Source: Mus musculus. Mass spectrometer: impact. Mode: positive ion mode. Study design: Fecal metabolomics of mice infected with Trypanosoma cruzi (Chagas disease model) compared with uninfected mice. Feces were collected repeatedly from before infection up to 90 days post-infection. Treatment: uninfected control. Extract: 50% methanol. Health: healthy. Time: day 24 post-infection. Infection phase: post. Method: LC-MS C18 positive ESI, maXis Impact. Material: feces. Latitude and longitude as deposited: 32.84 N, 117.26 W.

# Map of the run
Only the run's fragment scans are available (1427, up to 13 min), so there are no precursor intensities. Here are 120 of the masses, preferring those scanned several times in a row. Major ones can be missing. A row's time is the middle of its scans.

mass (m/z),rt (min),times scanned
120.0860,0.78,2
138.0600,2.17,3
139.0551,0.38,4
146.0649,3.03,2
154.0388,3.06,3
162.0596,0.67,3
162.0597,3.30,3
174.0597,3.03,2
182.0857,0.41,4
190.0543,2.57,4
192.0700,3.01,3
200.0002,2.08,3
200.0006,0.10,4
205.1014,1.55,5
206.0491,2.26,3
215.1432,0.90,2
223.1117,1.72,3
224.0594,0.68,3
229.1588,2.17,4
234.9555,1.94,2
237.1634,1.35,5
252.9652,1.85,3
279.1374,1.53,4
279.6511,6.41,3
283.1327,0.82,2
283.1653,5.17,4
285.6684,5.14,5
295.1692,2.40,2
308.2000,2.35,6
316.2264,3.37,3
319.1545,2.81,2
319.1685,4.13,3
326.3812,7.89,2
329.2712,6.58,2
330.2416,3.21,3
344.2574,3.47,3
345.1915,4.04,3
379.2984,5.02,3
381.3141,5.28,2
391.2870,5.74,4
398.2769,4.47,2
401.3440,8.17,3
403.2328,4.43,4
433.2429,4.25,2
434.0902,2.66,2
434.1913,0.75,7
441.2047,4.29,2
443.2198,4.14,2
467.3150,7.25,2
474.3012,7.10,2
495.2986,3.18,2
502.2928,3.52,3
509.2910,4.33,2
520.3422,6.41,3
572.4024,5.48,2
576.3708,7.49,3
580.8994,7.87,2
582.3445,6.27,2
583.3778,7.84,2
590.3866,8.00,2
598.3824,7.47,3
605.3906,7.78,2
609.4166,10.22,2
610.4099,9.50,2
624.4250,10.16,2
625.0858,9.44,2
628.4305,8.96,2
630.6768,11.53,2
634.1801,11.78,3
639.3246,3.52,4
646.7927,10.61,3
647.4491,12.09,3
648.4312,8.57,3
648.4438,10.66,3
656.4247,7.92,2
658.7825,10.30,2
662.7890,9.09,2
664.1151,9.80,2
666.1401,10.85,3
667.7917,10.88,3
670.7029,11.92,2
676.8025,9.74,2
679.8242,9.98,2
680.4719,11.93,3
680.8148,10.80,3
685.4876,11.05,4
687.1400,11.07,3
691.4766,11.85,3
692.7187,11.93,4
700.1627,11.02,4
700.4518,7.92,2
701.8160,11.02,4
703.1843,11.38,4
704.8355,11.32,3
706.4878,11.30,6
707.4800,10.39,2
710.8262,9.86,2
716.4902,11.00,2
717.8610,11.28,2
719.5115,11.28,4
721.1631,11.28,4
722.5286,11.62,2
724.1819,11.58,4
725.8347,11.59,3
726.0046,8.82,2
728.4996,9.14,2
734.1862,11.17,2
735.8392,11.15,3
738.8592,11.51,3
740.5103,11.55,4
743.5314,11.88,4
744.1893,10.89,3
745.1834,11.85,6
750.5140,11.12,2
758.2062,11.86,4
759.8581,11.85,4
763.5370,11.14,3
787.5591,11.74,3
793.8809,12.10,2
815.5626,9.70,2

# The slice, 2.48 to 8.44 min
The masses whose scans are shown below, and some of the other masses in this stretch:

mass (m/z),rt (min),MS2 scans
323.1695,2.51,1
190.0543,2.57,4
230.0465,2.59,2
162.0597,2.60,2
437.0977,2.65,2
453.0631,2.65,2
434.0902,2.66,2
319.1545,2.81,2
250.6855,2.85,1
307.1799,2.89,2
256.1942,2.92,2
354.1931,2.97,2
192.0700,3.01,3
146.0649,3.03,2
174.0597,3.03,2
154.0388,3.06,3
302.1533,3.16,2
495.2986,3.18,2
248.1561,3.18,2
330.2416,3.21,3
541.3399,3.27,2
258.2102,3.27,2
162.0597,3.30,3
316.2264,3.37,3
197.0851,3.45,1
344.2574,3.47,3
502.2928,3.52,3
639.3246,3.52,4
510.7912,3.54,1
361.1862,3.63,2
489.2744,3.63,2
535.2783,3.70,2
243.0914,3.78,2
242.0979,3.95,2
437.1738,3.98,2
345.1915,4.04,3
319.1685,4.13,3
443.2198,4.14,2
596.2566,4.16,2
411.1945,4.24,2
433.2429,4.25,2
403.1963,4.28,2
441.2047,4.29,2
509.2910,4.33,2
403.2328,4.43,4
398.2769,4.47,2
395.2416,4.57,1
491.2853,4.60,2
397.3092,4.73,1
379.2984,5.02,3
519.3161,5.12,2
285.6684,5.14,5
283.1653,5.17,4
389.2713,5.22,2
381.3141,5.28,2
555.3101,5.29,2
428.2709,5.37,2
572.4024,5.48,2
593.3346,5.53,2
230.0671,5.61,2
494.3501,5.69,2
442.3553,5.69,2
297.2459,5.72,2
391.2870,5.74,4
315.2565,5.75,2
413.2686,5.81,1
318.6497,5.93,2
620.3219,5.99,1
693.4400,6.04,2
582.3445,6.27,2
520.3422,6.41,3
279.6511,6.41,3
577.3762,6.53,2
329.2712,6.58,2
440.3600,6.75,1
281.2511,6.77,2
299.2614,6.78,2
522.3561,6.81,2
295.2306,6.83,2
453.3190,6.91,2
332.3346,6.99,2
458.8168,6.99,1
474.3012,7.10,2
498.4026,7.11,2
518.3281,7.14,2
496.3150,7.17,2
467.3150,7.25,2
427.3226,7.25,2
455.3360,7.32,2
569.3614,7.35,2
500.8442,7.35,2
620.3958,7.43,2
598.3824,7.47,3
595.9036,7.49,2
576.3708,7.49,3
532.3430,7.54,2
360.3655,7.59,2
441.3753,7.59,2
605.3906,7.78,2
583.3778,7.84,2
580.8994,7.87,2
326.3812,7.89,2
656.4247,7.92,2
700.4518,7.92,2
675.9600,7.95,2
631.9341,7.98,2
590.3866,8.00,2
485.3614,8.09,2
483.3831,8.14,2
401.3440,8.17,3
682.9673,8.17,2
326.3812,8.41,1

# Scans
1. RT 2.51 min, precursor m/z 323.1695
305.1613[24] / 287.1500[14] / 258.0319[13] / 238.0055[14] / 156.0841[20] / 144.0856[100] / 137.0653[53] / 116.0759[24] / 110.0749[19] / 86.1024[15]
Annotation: Neutral losses: H2O to 305.1613, 2 H2O to 287.1500.

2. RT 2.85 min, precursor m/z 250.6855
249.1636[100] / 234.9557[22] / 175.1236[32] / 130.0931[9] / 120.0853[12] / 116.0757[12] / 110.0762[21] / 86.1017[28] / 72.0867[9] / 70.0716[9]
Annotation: Unknown.

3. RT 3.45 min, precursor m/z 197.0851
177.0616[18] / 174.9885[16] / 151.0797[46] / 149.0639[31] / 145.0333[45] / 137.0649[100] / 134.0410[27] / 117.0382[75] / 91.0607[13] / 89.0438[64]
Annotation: Ranked ion formulas (unconfirmed): C7H17O4S+, score 0.57. The first would be C7H16O4S as [M+H]+. Under C7H17O4S+: fragments: 151.0797 C6H15O2S+, 149.0639 C6H13O2S+, 145.0333 C6H9O2S+, 137.0649 C5H13O2S+, 117.0382 C5H9OS+, 89.0438 C4H9S+. Neutral losses: CH2O2 to 151.0797, C2H4O2 to 137.0649.

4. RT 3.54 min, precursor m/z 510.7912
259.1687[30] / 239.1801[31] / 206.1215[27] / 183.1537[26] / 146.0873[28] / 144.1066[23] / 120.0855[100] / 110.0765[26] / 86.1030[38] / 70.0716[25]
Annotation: Unassigned.

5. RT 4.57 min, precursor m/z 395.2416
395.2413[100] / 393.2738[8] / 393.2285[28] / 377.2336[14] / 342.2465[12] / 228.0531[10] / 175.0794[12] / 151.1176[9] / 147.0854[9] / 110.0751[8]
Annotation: Tentative composition C20H36NaO6+.

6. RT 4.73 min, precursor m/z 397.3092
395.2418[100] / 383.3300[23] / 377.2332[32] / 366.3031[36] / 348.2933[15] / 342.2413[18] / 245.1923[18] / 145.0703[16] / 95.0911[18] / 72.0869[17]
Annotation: Tentative composition C27H41O2+. A better scan would help confirm this. Some main peaks are unassigned, so the spectrum may be mixed.

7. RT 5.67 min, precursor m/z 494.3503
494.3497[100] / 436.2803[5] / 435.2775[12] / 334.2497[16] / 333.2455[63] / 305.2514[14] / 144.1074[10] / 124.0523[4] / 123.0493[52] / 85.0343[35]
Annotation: Tentative composition C28H48NO6+. A better scan would help confirm this.

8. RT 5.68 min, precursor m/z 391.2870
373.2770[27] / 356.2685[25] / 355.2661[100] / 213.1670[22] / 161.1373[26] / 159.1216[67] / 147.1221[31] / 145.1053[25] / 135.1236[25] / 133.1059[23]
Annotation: Ion formula C24H39O4+; adduct and structure open. A better scan would help confirm this. Some main peaks are unassigned, so the spectrum may be mixed.

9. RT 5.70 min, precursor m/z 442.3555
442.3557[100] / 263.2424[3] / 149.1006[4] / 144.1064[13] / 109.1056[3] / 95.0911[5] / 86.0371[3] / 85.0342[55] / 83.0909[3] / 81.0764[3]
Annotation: Tentative composition C25H48NO5+.

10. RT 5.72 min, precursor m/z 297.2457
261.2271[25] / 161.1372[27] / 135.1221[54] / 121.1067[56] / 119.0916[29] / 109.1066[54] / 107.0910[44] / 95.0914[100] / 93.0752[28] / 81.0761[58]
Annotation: Tentative composition C18H33O3+. Some main peaks are unassigned, so the spectrum may be mixed.

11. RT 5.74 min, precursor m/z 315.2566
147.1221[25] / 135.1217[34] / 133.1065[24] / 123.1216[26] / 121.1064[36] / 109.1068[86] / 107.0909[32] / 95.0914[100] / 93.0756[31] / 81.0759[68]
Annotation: C18H35O4+; most likely C18H34O4 as [M+H]+. No structure assigned. Some main peaks are unassigned, so the spectrum may be mixed.

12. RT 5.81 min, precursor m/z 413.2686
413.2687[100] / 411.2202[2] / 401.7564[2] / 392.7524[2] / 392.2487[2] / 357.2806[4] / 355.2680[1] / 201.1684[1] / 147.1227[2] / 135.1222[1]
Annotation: Tentatively 12-Ketolithocholic acid, CC(CCC(=O)O)C1CCC2C3CCC4CC(O)CCC4(C)C3CC(=O)C12C (C24H38O4, [M+Na]+).

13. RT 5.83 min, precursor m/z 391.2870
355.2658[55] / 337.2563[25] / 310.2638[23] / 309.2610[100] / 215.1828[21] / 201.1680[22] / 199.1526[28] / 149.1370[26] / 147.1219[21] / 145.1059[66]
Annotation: Comes out with scan 12, and the two masses fit one molecule, C24H38O4, as [M+Na]+ there and [M+H]+ here. The ion is then C24H39O4+.

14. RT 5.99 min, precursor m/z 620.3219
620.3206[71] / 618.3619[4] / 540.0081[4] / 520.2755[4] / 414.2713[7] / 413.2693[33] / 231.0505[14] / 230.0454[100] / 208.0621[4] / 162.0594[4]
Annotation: Ranked ion formulas (unconfirmed): C29H51NO11P+, score 0.19.

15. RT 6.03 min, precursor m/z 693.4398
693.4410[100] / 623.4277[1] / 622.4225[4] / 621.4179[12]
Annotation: C33H66NaO13+; most likely C33H66O13 as [M+Na]+. No structure assigned. This ion alone may not settle the call. Confidence 0.84.
Assigned peaks: 621.4179 C30H62NaO11+ (loss of C3H4O2); 693.4410 C33H66NaO13+ (precursor)

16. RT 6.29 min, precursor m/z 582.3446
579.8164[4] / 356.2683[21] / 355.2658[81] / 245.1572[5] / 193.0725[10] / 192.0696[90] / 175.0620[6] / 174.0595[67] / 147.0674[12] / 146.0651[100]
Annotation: Ion formula C34H48NO7+; adduct and structure open. A better scan would help confirm this.

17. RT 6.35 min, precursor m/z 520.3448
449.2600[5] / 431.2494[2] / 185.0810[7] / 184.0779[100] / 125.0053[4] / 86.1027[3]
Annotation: C26H51NO7P+; most likely C26H50NO7P as [M+H]+. No structure assigned. A better scan would help confirm this. Confidence 0.77.
Assigned peaks: 184.0779 C12H10NO+

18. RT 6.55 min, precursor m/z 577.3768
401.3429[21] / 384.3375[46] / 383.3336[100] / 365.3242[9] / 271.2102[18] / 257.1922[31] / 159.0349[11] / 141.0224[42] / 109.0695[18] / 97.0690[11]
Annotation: C33H53O8+; most likely C33H52O8 as [M+H]+. No structure assigned. Confidence 0.86.
Assigned peaks: 257.1922 C18H25O+; 365.3242 C27H41+; 383.3336 C27H43O+; 401.3429 C27H45O2+

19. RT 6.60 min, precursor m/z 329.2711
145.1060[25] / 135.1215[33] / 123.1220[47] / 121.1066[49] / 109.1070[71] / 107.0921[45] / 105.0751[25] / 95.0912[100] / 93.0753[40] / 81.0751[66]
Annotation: Ion formula C19H37O4+; adduct and structure open. Some main peaks are unassigned, so the spectrum may be mixed.

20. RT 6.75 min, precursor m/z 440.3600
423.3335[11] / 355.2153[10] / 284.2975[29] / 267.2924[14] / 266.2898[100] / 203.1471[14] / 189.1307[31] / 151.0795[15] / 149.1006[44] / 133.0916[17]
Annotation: Neutral losses: NH3 to 423.3335.

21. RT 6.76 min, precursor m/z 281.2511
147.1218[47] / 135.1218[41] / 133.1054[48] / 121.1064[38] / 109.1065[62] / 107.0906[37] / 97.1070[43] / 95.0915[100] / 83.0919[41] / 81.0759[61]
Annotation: Ion formula C18H33O2+; adduct and structure open. Some main peaks are unassigned, so the spectrum may be mixed.

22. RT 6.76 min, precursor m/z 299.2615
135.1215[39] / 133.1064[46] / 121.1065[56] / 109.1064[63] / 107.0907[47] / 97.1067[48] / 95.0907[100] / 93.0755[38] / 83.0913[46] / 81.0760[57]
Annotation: Tentative composition C18H35O3+. A better scan would help confirm this. Some main peaks are unassigned, so the spectrum may be mixed.

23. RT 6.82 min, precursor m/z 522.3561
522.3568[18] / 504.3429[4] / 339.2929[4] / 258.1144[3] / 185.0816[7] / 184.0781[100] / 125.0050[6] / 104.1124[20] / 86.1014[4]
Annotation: Ion formula C26H53NO7P+; adduct and structure open. Confidence 0.94. Likely class: Glycerophospholipids. A better scan would help confirm this.
Assigned peaks: 184.0781 C12H10NO+; 522.3568 C26H53NO7P+ (precursor)

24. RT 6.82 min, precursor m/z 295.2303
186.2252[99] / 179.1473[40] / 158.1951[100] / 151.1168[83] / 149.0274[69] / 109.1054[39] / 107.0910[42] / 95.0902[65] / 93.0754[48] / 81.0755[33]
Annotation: Tentative composition C18H31O3+. Some main peaks are unassigned, so the spectrum may be mixed.

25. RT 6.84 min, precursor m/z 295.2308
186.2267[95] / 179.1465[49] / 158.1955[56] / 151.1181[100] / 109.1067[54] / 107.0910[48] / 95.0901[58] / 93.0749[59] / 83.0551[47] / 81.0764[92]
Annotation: Tentative composition C18H31O3+. A better scan would help confirm this. Some main peaks are unassigned, so the spectrum may be mixed.

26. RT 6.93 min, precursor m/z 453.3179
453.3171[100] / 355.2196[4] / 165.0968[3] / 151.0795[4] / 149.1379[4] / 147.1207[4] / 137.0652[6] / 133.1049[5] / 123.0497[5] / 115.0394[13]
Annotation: Tentative composition C24H46NaO6+. A better scan would help confirm this.

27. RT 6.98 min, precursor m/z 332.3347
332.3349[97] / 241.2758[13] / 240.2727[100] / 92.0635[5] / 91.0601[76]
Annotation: Tentative composition C23H42N+. A better scan would help confirm this. Some main peaks are unassigned, so the spectrum may be mixed.

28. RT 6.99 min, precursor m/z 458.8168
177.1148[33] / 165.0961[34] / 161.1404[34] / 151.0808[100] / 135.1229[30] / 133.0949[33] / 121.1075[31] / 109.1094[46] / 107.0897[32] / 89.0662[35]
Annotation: Fragments with one fitting formula: 161.1404 C6H17N4O+.

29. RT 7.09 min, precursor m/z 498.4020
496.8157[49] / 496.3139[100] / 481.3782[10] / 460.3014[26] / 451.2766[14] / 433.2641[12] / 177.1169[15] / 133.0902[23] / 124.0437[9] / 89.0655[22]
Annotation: Tentative composition C25H56NO8+. Some main peaks are unassigned, so the spectrum may be mixed.

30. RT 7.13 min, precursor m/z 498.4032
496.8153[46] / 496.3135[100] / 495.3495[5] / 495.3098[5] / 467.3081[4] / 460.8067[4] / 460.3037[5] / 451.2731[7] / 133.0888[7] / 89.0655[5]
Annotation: C25H56NO8+; most likely C25H52O8 as [M+NH4]+. No structure assigned. Some main peaks are unassigned, so the spectrum may be mixed.

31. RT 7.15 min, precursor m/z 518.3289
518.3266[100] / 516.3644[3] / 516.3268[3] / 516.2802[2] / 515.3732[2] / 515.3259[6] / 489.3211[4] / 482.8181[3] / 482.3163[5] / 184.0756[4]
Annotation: Tentative composition C26H49NO7P+. A better scan would help confirm this.

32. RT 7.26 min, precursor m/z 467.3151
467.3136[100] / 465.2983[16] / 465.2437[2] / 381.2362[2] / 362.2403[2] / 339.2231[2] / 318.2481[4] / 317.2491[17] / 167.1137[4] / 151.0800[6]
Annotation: Tentative composition C28H44NaO4+. A better scan would help confirm this.

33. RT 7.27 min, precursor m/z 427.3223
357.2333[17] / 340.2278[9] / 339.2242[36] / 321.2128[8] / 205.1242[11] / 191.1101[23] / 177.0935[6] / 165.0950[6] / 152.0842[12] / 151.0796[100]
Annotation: Tentative composition C28H43O3+. Some main peaks are unassigned, so the spectrum may be mixed.

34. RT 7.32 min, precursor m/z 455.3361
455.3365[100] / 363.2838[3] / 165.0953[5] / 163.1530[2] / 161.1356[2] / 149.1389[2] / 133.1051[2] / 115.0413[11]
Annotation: Ion formula C24H48NaO6+; adduct and structure open. A better scan would help confirm this.

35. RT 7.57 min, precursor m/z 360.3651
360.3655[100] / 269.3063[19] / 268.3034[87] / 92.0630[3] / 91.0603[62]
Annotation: Likely Cetalkonium, CCCCCCCCCCCCCCCC[N+](C)(C)Cc1ccccc1 or a close isomer (C25H46N, [M]+). Confidence 0.77.
Assigned peaks: 268.3034 C18H38N+ (loss of C7H8); 360.3655 C25H46N+ (precursor)

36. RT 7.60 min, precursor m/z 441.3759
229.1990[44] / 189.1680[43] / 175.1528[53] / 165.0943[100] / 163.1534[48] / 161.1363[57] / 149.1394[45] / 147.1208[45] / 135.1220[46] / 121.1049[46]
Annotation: Ion formula C30H49O2+; adduct and structure open. Some main peaks are unassigned, so the spectrum may be mixed.

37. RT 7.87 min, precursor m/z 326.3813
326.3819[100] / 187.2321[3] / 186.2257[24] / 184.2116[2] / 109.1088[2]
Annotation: Tentative composition C22H48N+. A better scan would help confirm this.

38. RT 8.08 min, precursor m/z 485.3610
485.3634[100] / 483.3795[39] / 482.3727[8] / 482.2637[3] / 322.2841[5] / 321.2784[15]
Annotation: Tentative composition C29H50NaO4+. This ion alone may not settle the call.

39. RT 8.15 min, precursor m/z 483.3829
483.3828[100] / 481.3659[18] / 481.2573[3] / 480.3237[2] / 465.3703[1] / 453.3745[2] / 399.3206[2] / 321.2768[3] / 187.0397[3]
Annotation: Tentative composition C30H52NaO3+. A better scan would help confirm this.

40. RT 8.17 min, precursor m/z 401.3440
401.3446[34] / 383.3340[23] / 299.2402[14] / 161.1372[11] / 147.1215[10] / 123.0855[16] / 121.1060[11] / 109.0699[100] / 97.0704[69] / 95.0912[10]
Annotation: C27H45O2+; most likely C27H44O2 as [M+H]+. No structure assigned. Some main peaks are unassigned, so the spectrum may be mixed.

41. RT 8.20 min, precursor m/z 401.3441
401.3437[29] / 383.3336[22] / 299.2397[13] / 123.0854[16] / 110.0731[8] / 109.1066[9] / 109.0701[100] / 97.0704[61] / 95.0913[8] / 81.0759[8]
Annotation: C27H45O2+; most likely C27H44O2 as [M+H]+. No structure assigned. Some main peaks are unassigned, so the spectrum may be mixed.

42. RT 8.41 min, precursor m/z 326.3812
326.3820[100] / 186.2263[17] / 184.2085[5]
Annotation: Ion formula C22H48N+; adduct and structure open. A better scan would help confirm this.

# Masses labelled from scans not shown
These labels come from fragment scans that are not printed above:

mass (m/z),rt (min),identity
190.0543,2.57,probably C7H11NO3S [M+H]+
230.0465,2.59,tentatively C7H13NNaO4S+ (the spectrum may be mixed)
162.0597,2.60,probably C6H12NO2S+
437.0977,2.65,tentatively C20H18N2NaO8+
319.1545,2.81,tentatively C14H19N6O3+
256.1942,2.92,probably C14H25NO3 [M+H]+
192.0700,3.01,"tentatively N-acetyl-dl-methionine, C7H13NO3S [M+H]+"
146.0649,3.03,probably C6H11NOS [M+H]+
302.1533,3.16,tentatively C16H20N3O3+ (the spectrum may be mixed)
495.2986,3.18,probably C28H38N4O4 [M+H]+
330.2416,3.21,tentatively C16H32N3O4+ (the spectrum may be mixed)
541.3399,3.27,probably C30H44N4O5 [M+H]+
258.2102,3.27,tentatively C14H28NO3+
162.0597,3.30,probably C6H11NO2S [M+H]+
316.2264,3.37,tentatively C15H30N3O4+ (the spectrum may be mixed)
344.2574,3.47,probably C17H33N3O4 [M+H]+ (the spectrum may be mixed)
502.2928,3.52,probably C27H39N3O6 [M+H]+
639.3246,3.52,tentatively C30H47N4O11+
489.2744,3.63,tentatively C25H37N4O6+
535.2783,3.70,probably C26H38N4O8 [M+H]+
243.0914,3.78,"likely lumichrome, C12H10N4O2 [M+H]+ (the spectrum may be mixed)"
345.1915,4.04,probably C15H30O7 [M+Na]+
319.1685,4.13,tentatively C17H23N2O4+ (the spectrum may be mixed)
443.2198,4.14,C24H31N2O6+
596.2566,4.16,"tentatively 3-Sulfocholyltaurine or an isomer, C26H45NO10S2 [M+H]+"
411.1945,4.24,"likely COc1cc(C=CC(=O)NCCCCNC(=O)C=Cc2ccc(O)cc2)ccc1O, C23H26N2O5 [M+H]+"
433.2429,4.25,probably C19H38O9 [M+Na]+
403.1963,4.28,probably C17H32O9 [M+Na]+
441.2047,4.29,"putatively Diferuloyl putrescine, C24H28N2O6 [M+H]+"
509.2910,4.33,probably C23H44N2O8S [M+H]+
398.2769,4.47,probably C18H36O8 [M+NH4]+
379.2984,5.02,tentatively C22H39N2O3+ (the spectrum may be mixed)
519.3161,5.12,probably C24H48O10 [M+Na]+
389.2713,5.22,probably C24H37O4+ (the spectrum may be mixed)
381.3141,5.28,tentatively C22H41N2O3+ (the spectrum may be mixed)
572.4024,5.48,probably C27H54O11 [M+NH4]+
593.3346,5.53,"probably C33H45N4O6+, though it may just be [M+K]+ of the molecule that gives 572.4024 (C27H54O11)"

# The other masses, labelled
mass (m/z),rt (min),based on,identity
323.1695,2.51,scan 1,no label
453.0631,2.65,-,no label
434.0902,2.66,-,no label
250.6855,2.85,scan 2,no label
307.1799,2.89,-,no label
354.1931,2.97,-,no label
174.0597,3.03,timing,probably [M+H-H2O]+ of the molecule that gives 192.0700 (tentatively N-acetyl-dl-methionine)
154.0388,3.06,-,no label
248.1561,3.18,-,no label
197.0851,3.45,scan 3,no label
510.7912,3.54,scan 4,no label
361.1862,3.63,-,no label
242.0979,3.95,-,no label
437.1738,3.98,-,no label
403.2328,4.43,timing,probably [M+Na]+ of the molecule that gives 398.2769 (C18H36O8)
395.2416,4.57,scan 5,tentatively C20H36NaO6+
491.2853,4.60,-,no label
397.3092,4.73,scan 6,tentatively C27H41O2+ (the spectrum may be mixed)
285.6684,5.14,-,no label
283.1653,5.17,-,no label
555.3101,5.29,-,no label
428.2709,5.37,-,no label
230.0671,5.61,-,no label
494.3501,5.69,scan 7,tentatively C28H48NO6+
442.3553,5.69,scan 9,tentatively C25H48NO5+
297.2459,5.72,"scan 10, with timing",probably [M+H-H2O]+ of the molecule that gives 315.2565 (C18H34O4)
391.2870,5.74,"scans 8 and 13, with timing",probably [M+H]+ of the molecule that gives 413.2686 (tentatively 12-Ketolithocholic acid)
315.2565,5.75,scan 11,probably C18H34O4 [M+H]+ (the spectrum may be mixed)
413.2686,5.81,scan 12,"tentatively 12-Ketolithocholic acid, C24H38O4 [M+Na]+"
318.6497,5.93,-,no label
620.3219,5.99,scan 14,no label
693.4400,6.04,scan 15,probably C33H66O13 [M+Na]+
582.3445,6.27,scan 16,probably C34H48NO7+
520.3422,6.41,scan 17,probably C26H50NO7P [M+H]+
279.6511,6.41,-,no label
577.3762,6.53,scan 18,probably C33H52O8 [M+H]+
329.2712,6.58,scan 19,probably C19H37O4+ (the spectrum may be mixed)
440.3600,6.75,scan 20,no label
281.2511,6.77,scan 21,probably C18H33O2+ (the spectrum may be mixed)
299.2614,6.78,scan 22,tentatively C18H35O3+ (the spectrum may be mixed)
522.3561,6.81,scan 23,probably C26H53NO7P+
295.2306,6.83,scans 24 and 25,tentatively C18H31O3+ (the spectrum may be mixed)
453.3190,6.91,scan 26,tentatively C24H46NaO6+
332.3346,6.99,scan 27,tentatively C23H42N+ (the spectrum may be mixed)
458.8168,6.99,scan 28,no label
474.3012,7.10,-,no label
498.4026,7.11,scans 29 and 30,probably C25H52O8 [M+NH4]+ (the spectrum may be mixed)
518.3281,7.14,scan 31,tentatively C26H49NO7P+
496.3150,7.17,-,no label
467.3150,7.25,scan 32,tentatively C28H44NaO4+
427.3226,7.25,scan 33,tentatively C28H43O3+ (the spectrum may be mixed)
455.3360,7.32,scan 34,probably C24H48NaO6+
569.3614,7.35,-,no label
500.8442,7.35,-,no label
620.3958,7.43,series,"likely a PEG-type polymer or detergent, one of a series with steps of C2H4O"
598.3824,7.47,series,"likely a PEG-type polymer or detergent, one of a series with steps of C2H4O"
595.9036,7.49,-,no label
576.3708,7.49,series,"likely a PEG-type polymer or detergent, one of a series with steps of C2H4O"
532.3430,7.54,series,"likely a PEG-type polymer or detergent, one of a series with steps of C2H4O"
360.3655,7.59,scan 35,"likely Cetalkonium or an isomer, C25H46N [M]+, usually a lab contaminant"
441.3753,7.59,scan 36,probably C30H49O2+ (the spectrum may be mixed)
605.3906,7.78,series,"likely a PEG-type polymer or detergent, one of a series with steps of C2H4O"
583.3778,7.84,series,"likely a PEG-type polymer or detergent, one of a series with steps of C2H4O"
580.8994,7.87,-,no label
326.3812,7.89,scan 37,tentatively C22H48N+
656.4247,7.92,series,"likely a PEG-type polymer or detergent, one of a series with steps of C2H4O"
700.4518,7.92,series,"likely a PEG-type polymer or detergent, one of a series with steps of C2H4O"
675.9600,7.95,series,"likely a PEG-type polymer or detergent, one of a series with steps of C2H4O"
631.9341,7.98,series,"likely a PEG-type polymer or detergent, one of a series with steps of C2H4O"
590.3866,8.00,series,"likely a PEG-type polymer or detergent, one of a series with steps of C2H4O"
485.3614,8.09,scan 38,tentatively C29H50NaO4+
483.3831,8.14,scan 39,tentatively C30H52NaO3+
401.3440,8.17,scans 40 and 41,probably C27H44O2 [M+H]+ (the spectrum may be mixed)
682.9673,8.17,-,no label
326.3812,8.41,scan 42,probably C22H48N+

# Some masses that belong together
- At 3.01 min, 2 masses probably come from one molecule, tentatively N-acetyl-dl-methionine (C7H13NO3S): 192.0700 [M+H]+ and 174.0597 [M+H-H2O]+.
- At 4.47 min, 2 masses probably come from one molecule, C18H36O8: 398.2769 [M+NH4]+ and 403.2328 [M+Na]+.
- At 5.75 min, 2 masses probably come from one molecule, C18H34O4: 315.2565 [M+H]+ and 297.2459 [M+H-H2O]+.
- At 5.81 min, 2 masses probably come from one molecule, tentatively 12-Ketolithocholic acid (C24H38O4): 413.2686 [M+Na]+ and 391.2870 [M+H]+.